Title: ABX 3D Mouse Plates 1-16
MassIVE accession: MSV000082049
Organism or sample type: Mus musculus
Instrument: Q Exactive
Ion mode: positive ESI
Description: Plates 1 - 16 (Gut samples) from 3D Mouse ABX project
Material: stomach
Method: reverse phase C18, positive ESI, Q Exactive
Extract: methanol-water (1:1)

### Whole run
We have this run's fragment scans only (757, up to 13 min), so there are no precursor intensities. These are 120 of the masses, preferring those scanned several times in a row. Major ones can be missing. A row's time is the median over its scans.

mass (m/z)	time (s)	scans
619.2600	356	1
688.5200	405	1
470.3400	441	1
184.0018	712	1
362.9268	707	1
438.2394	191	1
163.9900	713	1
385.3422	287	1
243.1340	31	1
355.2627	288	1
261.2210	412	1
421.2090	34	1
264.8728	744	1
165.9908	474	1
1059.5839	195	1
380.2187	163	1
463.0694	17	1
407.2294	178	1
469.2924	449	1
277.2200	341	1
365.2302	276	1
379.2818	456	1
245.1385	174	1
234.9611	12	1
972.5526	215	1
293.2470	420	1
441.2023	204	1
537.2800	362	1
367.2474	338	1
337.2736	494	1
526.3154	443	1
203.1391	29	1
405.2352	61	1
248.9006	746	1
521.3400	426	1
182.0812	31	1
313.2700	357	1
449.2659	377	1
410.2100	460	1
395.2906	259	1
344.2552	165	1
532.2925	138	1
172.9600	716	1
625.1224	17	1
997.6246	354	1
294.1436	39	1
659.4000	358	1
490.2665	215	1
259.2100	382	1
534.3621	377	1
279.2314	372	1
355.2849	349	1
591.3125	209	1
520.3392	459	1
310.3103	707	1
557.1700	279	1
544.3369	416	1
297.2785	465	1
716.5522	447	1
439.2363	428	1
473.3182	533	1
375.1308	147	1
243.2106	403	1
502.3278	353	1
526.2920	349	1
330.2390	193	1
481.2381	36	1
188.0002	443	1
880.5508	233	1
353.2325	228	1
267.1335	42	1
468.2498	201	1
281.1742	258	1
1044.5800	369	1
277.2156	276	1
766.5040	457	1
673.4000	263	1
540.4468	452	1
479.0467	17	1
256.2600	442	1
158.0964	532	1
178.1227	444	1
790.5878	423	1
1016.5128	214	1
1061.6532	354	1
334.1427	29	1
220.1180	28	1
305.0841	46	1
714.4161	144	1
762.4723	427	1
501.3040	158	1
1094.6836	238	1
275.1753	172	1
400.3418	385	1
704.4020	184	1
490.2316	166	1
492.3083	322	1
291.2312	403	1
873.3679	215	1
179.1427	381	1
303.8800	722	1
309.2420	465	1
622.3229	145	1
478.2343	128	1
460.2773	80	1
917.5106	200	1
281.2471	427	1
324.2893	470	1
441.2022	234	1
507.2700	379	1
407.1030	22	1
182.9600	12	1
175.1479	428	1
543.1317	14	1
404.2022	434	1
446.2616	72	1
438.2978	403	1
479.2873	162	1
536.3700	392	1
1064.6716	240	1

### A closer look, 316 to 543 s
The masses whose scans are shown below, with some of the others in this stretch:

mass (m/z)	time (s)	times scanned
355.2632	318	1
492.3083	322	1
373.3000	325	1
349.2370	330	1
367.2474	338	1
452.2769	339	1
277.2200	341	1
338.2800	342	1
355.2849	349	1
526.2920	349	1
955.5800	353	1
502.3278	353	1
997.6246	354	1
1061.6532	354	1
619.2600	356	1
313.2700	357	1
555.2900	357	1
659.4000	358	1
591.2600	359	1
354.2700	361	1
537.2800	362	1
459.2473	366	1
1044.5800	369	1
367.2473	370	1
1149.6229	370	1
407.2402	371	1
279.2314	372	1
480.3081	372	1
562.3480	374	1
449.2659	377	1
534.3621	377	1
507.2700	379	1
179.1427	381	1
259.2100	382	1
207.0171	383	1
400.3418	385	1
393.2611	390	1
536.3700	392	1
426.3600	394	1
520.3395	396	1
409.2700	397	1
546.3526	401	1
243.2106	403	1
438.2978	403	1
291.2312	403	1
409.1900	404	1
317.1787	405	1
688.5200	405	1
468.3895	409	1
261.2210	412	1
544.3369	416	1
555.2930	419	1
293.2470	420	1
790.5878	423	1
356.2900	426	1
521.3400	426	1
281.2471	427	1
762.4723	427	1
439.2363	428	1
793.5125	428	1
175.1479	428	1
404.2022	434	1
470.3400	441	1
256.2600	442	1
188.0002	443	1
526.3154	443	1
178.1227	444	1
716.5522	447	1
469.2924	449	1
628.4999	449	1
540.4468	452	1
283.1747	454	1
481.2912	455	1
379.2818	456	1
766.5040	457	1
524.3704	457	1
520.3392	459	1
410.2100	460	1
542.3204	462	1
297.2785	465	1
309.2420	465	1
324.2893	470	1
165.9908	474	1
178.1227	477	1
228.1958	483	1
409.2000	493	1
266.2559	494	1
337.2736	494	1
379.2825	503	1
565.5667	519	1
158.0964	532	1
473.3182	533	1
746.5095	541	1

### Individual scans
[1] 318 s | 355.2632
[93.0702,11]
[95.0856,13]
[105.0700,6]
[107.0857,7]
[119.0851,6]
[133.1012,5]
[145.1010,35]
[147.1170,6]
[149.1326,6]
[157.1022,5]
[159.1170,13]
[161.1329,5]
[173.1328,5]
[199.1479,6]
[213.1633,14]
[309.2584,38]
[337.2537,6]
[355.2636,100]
[M+H-2H2O]+ of C24H38O4; best candidate, uncertain: 12-Ketolithocholic acid, CC(CCC(=O)O)C1CCC2C3CCC4CC(O)CCC4(C)C3CC(=O)C12C. Confidence 0.68.
Peak assignments: 93.0702 C7H9+; 95.0856 C7H11+; 105.0700 C8H9+; 107.0857 C8H11+; 119.0851 C9H11+; 133.1012 C10H13+; 145.1010 C11H13+; 147.1170 C11H15+; 149.1326 C11H17+; 157.1022 C12H13+; 159.1170 C12H15+; 161.1329 C12H17+; 173.1328 C13H17+; 199.1479 C15H19+; 213.1633 C16H21+; 309.2584 C23H33+; 337.2537 C24H33O+; 355.2636 C24H35O2+ (precursor)
Possible structures for C24H38O4 [M+H-2H2O]+ (probability): 0.68 12-Ketolithocholic acid, CC(CCC(=O)O)C1CCC2C3CCC4CC(O)CCC4(C)C3CC(=O)C12C; 0.32 other

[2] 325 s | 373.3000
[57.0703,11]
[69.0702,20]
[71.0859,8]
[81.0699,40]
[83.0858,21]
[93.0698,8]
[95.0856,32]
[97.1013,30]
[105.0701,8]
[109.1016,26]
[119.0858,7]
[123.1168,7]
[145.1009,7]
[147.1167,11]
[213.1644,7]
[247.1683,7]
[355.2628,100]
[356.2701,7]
By mass alone: 147.1167 C11H15+, 145.1009 C11H13+, 123.1168 C9H15+, 119.0858 C9H11+, 109.1016 C8H13+, 105.0701 C8H9+, 97.1013 C7H13+, 95.0856 C7H11+, 93.0698 C7H9+, 83.0858 C6H11+, 81.0699 C6H9+, 71.0859 C5H11+, 69.0702 C5H9+, 57.0703 C4H9+.

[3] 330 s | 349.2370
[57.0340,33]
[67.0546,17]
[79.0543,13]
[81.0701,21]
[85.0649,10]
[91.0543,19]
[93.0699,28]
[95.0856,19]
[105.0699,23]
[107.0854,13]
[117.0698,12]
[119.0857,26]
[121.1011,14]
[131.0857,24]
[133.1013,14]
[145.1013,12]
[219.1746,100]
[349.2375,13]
The ion is C21H33O4+. Confidence 0.98.
Peak assignments: 57.0340 C3H5O+; 67.0546 C5H7+; 79.0543 C6H7+; 81.0701 C6H9+; 85.0649 C5H9O+; 91.0543 C7H7+; 93.0699 C7H9+; 95.0856 C7H11+; 105.0699 C8H9+; 107.0854 C8H11+; 117.0698 C9H9+; 119.0857 C9H11+; 121.1011 C9H13+; 131.0857 C10H11+; 133.1013 C10H13+; 145.1013 C11H13+; 219.1746 C15H23O+; 349.2375 C21H33O4+ (precursor)

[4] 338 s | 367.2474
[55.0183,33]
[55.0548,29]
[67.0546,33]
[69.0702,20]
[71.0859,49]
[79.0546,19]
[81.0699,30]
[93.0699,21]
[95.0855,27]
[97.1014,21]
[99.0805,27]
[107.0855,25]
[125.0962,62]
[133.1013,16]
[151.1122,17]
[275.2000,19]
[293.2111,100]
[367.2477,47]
The ion is C21H35O5+. Confidence 0.96.
Peak assignments: 55.0183 C3H3O+; 55.0548 C4H7+; 67.0546 C5H7+; 69.0702 C5H9+; 71.0859 C5H11+; 79.0546 C6H7+; 81.0699 C6H9+; 93.0699 C7H9+; 95.0855 C7H11+; 97.1014 C7H13+; 99.0805 C6H11O+; 107.0855 C8H11+; 125.0962 C8H13O+; 133.1013 C10H13+; 151.1122 C10H15O+; 275.2000 C18H27O2+; 293.2111 C18H29O3+; 367.2477 C21H35O5+ (precursor)

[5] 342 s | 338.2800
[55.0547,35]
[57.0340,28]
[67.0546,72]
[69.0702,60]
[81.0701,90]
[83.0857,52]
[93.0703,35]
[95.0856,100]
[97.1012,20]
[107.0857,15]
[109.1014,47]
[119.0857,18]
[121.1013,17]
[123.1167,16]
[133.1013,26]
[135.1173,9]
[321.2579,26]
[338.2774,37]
By mass alone: 135.1173 C10H15+, 133.1013 C10H13+, 123.1167 C9H15+, 121.1013 C9H13+, 119.0857 C9H11+, 109.1014 C8H13+, 107.0857 C8H11+, 97.1012 C7H13+, 95.0856 C7H11+, 93.0703 C7H9+, 83.0857 C6H11+, 81.0701 C6H9+, 69.0702 C5H9+, 67.0546 C5H7+, 57.0340 C3H5O+, 55.0547 C4H7+.

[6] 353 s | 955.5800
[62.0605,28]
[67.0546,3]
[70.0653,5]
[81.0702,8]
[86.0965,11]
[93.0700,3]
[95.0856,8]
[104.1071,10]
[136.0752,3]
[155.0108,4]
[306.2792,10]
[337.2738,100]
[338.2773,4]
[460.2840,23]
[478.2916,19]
The ion is C46H89N2O14P2+. Confidence 0.91.
Peak assignments: 62.0605 C2H8NO+; 70.0653 C4H8N+; 81.0702 C6H9+; 86.0965 C5H12N+; 95.0856 C7H11+; 104.1071 C5H14NO+; 306.2792 C20H36NO+; 337.2738 C21H37O3+

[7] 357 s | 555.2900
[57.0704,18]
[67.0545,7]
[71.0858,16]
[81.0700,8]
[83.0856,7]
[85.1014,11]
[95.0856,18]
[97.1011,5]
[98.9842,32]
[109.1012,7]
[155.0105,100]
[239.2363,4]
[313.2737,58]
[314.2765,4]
Likely the lipid LPI 16:0 (C25H49O12P, [M+H-H2O]+). Confidence 0.83.
Peak assignments: 57.0704 C4H9+; 67.0545 C5H7+; 71.0858 C5H11+; 81.0700 C6H9+; 83.0856 C6H11+; 85.1014 C6H13+; 95.0856 C7H11+; 97.1011 C7H13+; 98.9842 H4O4P+; 109.1012 C8H13+; 155.0105 C3H8O5P+; 239.2363 C16H31O+; 313.2737 C19H37O3+

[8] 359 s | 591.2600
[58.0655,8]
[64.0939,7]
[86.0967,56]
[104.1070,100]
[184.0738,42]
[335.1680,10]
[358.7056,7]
By mass alone: 104.1070 C5H14NO+, 86.0967 C5H12N+, 58.0655 C3H8N+. Commonly read as 104.1070 (choline), though other structures fit.

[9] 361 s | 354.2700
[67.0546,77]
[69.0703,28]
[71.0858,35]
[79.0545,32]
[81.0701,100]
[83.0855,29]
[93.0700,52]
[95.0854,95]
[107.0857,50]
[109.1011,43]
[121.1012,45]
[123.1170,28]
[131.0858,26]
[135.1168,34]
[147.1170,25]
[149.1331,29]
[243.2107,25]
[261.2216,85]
By mass alone: 149.1331 C11H17+, 147.1170 C11H15+, 135.1168 C10H15+, 131.0858 C10H11+, 123.1170 C9H15+, 121.1012 C9H13+, 109.1011 C8H13+, 107.0857 C8H11+, 95.0854 C7H11+, 93.0700 C7H9+, 83.0855 C6H11+, 81.0701 C6H9+, 79.0545 C6H7+, 71.0858 C5H11+, 69.0703 C5H9+, 67.0546 C5H7+.

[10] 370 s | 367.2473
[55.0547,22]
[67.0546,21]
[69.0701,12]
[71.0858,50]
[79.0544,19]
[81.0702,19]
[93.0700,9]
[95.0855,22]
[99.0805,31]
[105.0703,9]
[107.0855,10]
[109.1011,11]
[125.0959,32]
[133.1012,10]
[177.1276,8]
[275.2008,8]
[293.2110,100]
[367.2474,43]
The ion is C21H35O5+. Confidence 0.96.
Peak assignments: 55.0547 C4H7+; 67.0546 C5H7+; 69.0701 C5H9+; 71.0858 C5H11+; 79.0544 C6H7+; 81.0702 C6H9+; 93.0700 C7H9+; 95.0855 C7H11+; 99.0805 C6H11O+; 105.0703 C8H9+; 107.0855 C8H11+; 109.1011 C8H13+; 125.0959 C8H13O+; 133.1012 C10H13+; 177.1276 C12H17O+; 275.2008 C18H27O2+; 293.2110 C18H29O3+; 367.2474 C21H35O5+ (precursor)

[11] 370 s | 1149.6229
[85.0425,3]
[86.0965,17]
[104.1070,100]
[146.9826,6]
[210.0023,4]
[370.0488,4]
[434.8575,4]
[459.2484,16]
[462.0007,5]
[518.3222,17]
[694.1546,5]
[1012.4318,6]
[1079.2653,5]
By mass alone: 104.1070 C5H14NO+, 86.0965 C5H12N+. Commonly read as 104.1070 (choline), 86.0965 (leucine or isoleucine immonium), though other structures fit.

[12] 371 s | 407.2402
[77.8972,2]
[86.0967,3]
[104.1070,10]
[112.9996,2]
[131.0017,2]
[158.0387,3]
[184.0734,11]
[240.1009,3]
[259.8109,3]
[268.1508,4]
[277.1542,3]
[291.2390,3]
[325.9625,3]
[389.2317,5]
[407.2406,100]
By mass alone: 104.1070 C5H14NO+, 86.0967 C5H12N+. Commonly read as 104.1070 (choline), though other structures fit.

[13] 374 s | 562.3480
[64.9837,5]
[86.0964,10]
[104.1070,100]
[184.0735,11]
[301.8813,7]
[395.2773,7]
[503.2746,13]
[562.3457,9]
A weak lead: LPC 18:0;O, C26H54NO8P, [M+Na]+. Confidence 0.87.
Peak assignments: 86.0964 C5H12N+; 104.1070 C5H14NO+; 395.2773 C21H40NaO5+; 503.2746 C23H45NaO8P+; 562.3457 C26H54NNaO8P+ (precursor)

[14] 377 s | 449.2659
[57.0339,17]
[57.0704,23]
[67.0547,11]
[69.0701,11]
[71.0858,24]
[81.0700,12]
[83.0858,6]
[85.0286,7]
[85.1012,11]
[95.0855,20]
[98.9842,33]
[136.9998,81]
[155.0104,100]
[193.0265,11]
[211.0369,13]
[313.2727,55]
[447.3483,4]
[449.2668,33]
The ion is C22H42O7P+. This ion alone may not settle the call. Confidence 0.91.
Peak assignments: 57.0339 C3H5O+; 57.0704 C4H9+; 67.0547 C5H7+; 69.0701 C5H9+; 71.0858 C5H11+; 81.0700 C6H9+; 83.0858 C6H11+; 85.0286 C4H5O2+; 85.1012 C6H13+; 95.0855 C7H11+; 98.9842 H4O4P+; 136.9998 C3H6O4P+; 155.0104 C3H8O5P+; 193.0265 C6H10O5P+; 211.0369 C6H12O6P+; 313.2727 C19H37O3+; 449.2668 C22H42O7P+ (precursor)

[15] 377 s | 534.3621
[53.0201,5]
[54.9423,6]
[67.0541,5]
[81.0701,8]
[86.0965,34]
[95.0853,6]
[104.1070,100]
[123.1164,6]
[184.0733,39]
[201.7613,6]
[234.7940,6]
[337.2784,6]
By mass alone: 123.1164 C9H15+, 104.1070 C5H14NO+, 95.0853 C7H11+, 86.0965 C5H12N+, 81.0701 C6H9+. Commonly read as 104.1070 (choline), though other structures fit.

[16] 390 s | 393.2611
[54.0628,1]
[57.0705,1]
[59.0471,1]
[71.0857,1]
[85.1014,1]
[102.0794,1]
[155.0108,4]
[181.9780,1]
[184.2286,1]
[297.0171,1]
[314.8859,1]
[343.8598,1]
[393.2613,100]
By mass alone: 85.1014 C6H13+, 71.0857 C5H11+, 57.0705 C4H9+.

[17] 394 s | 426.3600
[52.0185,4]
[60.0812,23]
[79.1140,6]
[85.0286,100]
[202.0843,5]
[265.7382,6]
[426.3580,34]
By mass alone: 85.0286 C4H5O2+, 60.0812 C3H10N+. Commonly read as 85.0286 (the acylcarnitine marker), though other structures fit.

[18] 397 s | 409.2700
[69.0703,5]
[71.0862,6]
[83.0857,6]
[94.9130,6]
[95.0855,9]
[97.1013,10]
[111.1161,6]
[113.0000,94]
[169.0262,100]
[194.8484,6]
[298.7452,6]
Ion C20H42O6P+, likely [M+H]+ of C20H41O6P; structure open. Confidence 0.88.
Peak assignments: 69.0703 C5H9+; 71.0862 C5H11+; 83.0857 C6H11+; 95.0855 C7H11+; 97.1013 C7H13+; 111.1161 C8H15+; 113.0000 CH6O4P+; 169.0262 C4H10O5P+
Possible structures for C20H41O6P [M+H]+ (probability): 0.19 CCCCCCCCCCCCCCCC1OCC(COP(=O)(O)OC)O1 (in silico); 0.81 other

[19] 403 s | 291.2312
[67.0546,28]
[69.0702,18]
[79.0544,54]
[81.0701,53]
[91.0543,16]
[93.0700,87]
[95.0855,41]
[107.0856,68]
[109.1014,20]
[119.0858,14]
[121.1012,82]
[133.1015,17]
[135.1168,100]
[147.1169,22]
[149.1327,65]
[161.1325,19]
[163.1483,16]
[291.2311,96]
The ion is C19H31O2+. Confidence 1.00.
Peak assignments: 67.0546 C5H7+; 69.0702 C5H9+; 79.0544 C6H7+; 81.0701 C6H9+; 91.0543 C7H7+; 93.0700 C7H9+; 95.0855 C7H11+; 107.0856 C8H11+; 109.1014 C8H13+; 119.0858 C9H11+; 121.1012 C9H13+; 133.1015 C10H13+; 135.1168 C10H15+; 147.1169 C11H15+; 149.1327 C11H17+; 161.1325 C12H17+; 163.1483 C12H19+; 291.2311 C19H31O2+ (precursor)

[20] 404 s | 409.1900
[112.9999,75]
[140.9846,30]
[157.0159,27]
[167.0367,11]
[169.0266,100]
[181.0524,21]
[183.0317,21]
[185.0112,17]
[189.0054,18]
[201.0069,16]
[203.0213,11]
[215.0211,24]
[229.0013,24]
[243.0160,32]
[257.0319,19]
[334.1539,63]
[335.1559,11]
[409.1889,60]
Reads as metal adduct ion. Confidence 0.73.

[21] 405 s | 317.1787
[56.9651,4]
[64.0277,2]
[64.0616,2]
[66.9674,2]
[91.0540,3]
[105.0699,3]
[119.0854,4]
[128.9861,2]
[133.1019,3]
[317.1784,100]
[M+H]+ of C17H24N4S; best candidate, uncertain: CC(=NNC(=S)N1CC2CCC(CC2)C1)c1cccc(C)n1. This scan alone may not settle the call. Confidence 0.60.
Peak assignments: 91.0540 C7H7+; 105.0699 C8H9+; 119.0854 C9H11+; 133.1019 C10H13+; 317.1784 C17H25N4S+ (precursor)
Possible structures for C17H24N4S [M+H]+ (probability): 0.60 CC(=NNC(=S)N1CC2CCC(CC2)C1)c1cccc(C)n1; 0.40 other

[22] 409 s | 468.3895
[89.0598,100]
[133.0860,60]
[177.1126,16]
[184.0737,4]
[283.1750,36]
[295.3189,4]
Ion C24H54NO7+, likely [M+NH4]+ of C24H50O7; structure open. Confidence 0.90. Likely class: Organooxygen compounds.
Peak assignments: 283.1750 C12H27O7+
Possible structures for C24H50O7 [M+NH4]+ (probability): 0.15 Hexaethylene glycol monododecyl ether, CCCCCCCCCCCCOCCOCCOCCOCCOCCOCCO; 0.05 CCCCCCCCCCC(C)OCCOCCOCCOCCOCCOCCO (in silico); 0.04 CCCCCCCC(CCCC)OCCOCCOCCOCCOCCOCCO; 0.76 other

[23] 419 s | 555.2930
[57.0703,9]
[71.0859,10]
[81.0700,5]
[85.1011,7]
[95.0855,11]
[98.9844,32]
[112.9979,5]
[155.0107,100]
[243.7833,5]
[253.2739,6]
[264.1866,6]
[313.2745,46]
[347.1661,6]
A weak lead: LPI 16:0, C25H49O12P, [M+H-H2O]+. Confidence 0.64.
Peak assignments: 57.0703 C4H9+; 71.0859 C5H11+; 81.0700 C6H9+; 85.1011 C6H13+; 95.0855 C7H11+; 98.9844 H4O4P+; 155.0107 C3H8O5P+; 313.2745 C19H37O3+

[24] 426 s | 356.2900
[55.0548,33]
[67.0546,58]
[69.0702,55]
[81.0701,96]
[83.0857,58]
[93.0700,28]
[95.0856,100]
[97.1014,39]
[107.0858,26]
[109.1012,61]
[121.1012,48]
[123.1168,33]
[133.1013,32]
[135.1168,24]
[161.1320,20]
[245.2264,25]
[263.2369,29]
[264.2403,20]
Ion C19H38N3O3+; neutral C19H37N3O3, RDBE 3; structure open.
Peak assignments: 55.0548 C4H7+; 67.0546 C5H7+; 69.0702 C5H9+; 81.0701 C6H9+; 83.0857 C6H11+; 93.0700 C7H9+; 95.0856 C7H11+; 97.1014 C7H13+; 107.0858 C8H11+; 109.1012 C8H13+; 121.1012 C9H13+; 123.1168 C9H15+; 133.1013 C10H13+; 135.1168 C10H15+; 161.1320 C12H17+; 245.2264 C18H29+; 263.2369 C18H31O+

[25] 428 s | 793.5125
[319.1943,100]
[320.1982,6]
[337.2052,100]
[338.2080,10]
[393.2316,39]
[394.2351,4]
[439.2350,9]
Tentative composition C43H79KO8P+. This ion alone may not settle the call. Confidence 0.56.

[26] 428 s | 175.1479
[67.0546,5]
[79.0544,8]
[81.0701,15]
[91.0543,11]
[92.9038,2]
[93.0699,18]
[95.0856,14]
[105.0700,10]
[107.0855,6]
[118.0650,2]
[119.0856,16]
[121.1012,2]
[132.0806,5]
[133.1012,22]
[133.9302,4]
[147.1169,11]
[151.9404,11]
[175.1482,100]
The ion is C13H19+. Confidence 1.00.
Peak assignments: 67.0546 C5H7+; 79.0544 C6H7+; 81.0701 C6H9+; 91.0543 C7H7+; 93.0699 C7H9+; 95.0856 C7H11+; 105.0700 C8H9+; 107.0855 C8H11+; 119.0856 C9H11+; 121.1012 C9H13+; 133.1012 C10H13+; 147.1169 C11H15+; 175.1482 C13H19+ (precursor)

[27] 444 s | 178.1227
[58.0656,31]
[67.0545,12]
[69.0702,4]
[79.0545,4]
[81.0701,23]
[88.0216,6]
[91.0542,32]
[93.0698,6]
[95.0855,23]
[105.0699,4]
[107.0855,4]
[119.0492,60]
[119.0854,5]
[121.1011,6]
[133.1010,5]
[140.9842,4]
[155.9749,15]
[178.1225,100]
Ion C11H16NO+, likely [M]+ of C11H16NO; structure open. Confidence 0.83.
Peak assignments: 58.0656 C3H8N+; 67.0545 C5H7+; 69.0702 C5H9+; 79.0545 C6H7+; 81.0701 C6H9+; 91.0542 C7H7+; 93.0698 C7H9+; 95.0855 C7H11+; 105.0699 C8H9+; 107.0855 C8H11+; 119.0492 C8H7O+; 119.0854 C9H11+; 121.1011 C9H13+; 133.1010 C10H13+; 178.1225 C11H16NO+ (precursor)
Possible structures for C11H16NO [M]+ (probability): 0.35 (2-formylphenyl)methyl-trimethylazanium, C[N+](C)(C)Cc1ccccc1C=O; 0.14 trimethyl(phenacyl)azanium, C[N+](C)(C)CC(=O)c1ccccc1; 0.12 (3-formylphenyl)methyl-trimethylazanium, C[N+](C)(C)Cc1cccc(C=O)c1; 0.10 (4-formylphenyl)methyl-trimethylazanium, C[N+](C)(C)Cc1ccc(C=O)cc1; 0.29 other

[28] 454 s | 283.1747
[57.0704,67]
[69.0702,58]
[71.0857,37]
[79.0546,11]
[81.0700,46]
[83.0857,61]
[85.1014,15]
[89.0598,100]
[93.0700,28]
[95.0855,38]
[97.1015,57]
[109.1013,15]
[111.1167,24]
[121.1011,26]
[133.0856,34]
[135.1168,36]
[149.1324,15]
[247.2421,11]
Likely Hexaethylene glycol, OCCOCCOCCOCCOCCOCCO (C12H26O7, [M+H]+). Confidence 0.87.
Peak assignments: 57.0704 C4H9+; 69.0702 C5H9+; 71.0857 C5H11+; 79.0546 C6H7+; 81.0700 C6H9+; 83.0857 C6H11+; 85.1014 C6H13+; 89.0598 C4H9O2+ (*CCOCCO); 93.0700 C7H9+; 95.0855 C7H11+; 97.1015 C7H13+; 109.1013 C8H13+; 111.1167 C8H15+; 121.1011 C9H13+; 133.0856 C6H13O3+ (*CCOCCOCCO); 135.1168 C10H15+; 149.1324 C11H17+
Possible structures for C12H26O7 [M+H]+ (probability): 0.87 Hexaethylene glycol, OCCOCCOCCOCCOCCOCCO; 0.13 other

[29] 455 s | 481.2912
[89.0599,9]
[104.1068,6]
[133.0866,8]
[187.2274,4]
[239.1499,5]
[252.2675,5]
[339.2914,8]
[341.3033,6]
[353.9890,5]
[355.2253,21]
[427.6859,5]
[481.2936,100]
By mass alone: 133.0866 C6H13O3+, 104.1068 C5H14NO+, 89.0599 C4H9O2+. Commonly read as 133.0866 (polyethylene glycol unit), 104.1068 (choline), 89.0599 (polyethylene glycol unit), though other structures fit.

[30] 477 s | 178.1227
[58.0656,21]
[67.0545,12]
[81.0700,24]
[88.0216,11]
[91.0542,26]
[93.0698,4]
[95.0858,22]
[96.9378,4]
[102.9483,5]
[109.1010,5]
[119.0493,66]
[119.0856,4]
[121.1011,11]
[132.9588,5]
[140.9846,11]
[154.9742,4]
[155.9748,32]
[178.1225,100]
Ion C11H16NO+, likely [M]+ of C11H16NO; structure open. Confidence 0.83.
Peak assignments: 58.0656 C3H8N+; 67.0545 C5H7+; 81.0700 C6H9+; 91.0542 C7H7+; 93.0698 C7H9+; 95.0858 C7H11+; 109.1010 C8H13+; 119.0493 C8H7O+; 119.0856 C9H11+; 121.1011 C9H13+; 178.1225 C11H16NO+ (precursor)
Possible structures for C11H16NO [M]+ (probability): 0.35 (2-formylphenyl)methyl-trimethylazanium, C[N+](C)(C)Cc1ccccc1C=O; 0.14 trimethyl(phenacyl)azanium, C[N+](C)(C)CC(=O)c1ccccc1; 0.12 (3-formylphenyl)methyl-trimethylazanium, C[N+](C)(C)Cc1cccc(C=O)c1; 0.10 (4-formylphenyl)methyl-trimethylazanium, C[N+](C)(C)Cc1ccc(C=O)cc1; 0.29 other

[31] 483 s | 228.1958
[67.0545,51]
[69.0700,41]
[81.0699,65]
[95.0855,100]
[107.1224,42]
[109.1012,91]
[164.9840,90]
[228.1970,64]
Ion C13H26NO2+, likely [M+NH4]+ of C13H22O2; structure open. Confidence 0.84.
Peak assignments: 67.0545 C5H7+; 69.0700 C5H9+; 81.0699 C6H9+; 95.0855 C7H11+; 109.1012 C8H13+; 228.1970 C13H26NO2+ (precursor)
Possible structures for C13H22O2 [M+NH4]+ (probability): 0.07 1,5-Dimethyl-1-vinylhex-4-enyl propionate, C=CC(C)(CCC=C(C)C)OC(=O)CC; 0.04 2-(2,2-dimethyl-6-methylidenecyclohexyl)ethyl acetate, C=C1CCCC(C)(C)C1CCOC(C)=O; 0.89 other

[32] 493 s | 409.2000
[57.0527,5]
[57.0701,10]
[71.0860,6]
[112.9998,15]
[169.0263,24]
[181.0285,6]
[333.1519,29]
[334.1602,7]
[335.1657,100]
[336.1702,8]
By mass alone: 71.0860 C5H11+, 57.0701 C4H9+.

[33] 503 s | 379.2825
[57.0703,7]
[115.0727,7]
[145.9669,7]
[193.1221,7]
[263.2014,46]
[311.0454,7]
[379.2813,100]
Tentative composition C21H40NaO4+. This ion alone may not settle the call.

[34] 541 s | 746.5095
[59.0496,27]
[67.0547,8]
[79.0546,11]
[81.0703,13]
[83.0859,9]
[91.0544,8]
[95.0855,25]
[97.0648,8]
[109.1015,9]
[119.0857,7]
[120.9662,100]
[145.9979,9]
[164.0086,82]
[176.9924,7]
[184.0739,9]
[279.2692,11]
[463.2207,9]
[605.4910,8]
Tentative composition C41H74NNaO7P+. Confidence 0.86.
Peak assignments: 59.0496 C3H7O+; 67.0547 C5H7+; 79.0546 C6H7+; 81.0703 C6H9+; 83.0859 C6H11+; 91.0544 C7H7+; 95.0855 C7H11+; 97.0648 C6H9O+; 109.1015 C8H13+; 119.0857 C9H11+; 145.9979 C2H6NNaO3P+; 164.0086 C2H8NNaO4P+; 176.9924 C3H7NaO5P+; 279.2692 C19H35O+; 463.2207 C23H37NaO6P+

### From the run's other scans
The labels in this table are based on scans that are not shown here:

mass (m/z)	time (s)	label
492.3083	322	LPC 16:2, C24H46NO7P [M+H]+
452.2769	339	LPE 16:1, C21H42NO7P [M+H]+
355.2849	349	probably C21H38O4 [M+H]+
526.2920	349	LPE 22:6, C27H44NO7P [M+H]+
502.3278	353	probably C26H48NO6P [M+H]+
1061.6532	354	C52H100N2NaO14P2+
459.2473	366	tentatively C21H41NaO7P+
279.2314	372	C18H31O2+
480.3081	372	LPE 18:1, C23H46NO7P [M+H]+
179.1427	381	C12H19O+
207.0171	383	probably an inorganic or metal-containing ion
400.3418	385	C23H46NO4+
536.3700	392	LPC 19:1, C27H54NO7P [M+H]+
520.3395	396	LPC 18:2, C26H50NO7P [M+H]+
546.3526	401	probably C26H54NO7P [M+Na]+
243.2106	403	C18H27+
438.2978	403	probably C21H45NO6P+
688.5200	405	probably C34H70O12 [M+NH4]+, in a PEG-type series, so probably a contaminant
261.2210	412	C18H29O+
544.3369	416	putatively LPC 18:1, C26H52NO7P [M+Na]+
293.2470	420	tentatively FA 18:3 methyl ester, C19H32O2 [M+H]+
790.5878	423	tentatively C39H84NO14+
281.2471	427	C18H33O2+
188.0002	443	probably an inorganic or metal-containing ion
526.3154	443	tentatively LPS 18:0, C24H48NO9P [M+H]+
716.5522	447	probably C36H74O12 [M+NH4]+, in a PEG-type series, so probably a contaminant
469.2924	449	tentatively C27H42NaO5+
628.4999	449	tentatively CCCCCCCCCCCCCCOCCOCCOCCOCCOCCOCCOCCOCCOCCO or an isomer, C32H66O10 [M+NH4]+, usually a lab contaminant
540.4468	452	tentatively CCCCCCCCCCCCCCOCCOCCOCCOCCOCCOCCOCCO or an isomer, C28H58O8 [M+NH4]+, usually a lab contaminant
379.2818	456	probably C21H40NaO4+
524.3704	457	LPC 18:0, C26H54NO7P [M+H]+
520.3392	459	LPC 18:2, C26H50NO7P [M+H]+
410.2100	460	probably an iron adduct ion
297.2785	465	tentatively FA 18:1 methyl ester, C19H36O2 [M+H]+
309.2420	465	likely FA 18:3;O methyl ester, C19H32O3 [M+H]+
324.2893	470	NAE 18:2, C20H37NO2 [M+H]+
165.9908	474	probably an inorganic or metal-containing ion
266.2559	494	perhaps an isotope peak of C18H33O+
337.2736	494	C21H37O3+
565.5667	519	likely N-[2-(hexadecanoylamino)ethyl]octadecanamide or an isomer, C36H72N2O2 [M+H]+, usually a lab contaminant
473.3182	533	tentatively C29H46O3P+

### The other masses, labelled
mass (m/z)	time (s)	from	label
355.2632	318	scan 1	tentatively 12-Ketolithocholic acid, C24H38O4 [M+H-2H2O]+
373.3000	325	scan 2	unknown
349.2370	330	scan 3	C21H33O4+
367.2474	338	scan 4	C21H35O5+
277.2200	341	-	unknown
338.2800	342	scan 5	unknown
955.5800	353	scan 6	C46H89N2O14P2+
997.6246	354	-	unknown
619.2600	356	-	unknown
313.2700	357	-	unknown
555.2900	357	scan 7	likely LPI 16:0, C25H49O12P [M+H-H2O]+
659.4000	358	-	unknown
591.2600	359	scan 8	unknown
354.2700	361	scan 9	unknown
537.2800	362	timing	probably [M+H-2H2O]+ of the molecule that gives 555.2900 (likely LPI 16:0)
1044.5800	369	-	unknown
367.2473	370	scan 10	C21H35O5+
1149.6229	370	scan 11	unknown
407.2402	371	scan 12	unknown
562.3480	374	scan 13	tentatively LPC 18:0;O, C26H54NO8P [M+Na]+
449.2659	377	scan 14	probably C22H42O7P+
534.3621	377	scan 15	unknown
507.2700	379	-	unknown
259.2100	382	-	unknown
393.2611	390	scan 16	unknown
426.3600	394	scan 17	unknown
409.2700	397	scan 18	probably C20H41O6P [M+H]+
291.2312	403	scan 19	C19H31O2+
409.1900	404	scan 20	probably a metal adduct ion
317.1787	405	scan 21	tentatively CC(=NNC(=S)N1CC2CCC(CC2)C1)c1cccc(C)n1, C17H24N4S [M+H]+
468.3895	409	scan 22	probably C24H50O7 [M+NH4]+, in a PEG-type series, so probably a contaminant
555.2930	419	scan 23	tentatively LPI 16:0, C25H49O12P [M+H-H2O]+
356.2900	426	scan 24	C19H38N3O3+
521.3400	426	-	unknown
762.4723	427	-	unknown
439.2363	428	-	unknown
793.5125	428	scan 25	tentatively C43H79KO8P+
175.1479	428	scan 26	C13H19+
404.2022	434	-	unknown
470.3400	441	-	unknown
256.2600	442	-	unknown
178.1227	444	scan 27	probably C11H16NO [M]+
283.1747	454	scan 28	likely Hexaethylene glycol, C12H26O7 [M+H]+, usually a lab contaminant
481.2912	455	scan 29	unknown
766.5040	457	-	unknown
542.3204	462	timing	probably [M+Na]+ of the molecule that gives 520.3392 (LPC 18:2)
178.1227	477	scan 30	probably C11H16NO [M]+
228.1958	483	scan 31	probably C13H22O2 [M+NH4]+
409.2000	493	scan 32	unknown
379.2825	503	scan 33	tentatively C21H40NaO4+
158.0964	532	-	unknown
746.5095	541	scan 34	tentatively C41H74NNaO7P+

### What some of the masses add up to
- At 357 s, 2 masses probably come from one molecule, likely LPI 16:0 (C25H49O12P): 555.2900 [M+H-H2O]+ and 537.2800 [M+H-2H2O]+.
- At 459 s, 2 masses probably come from one molecule, LPC 18:2 (C26H50NO7P): 520.3392 [M+H]+ and 542.3204 [M+Na]+.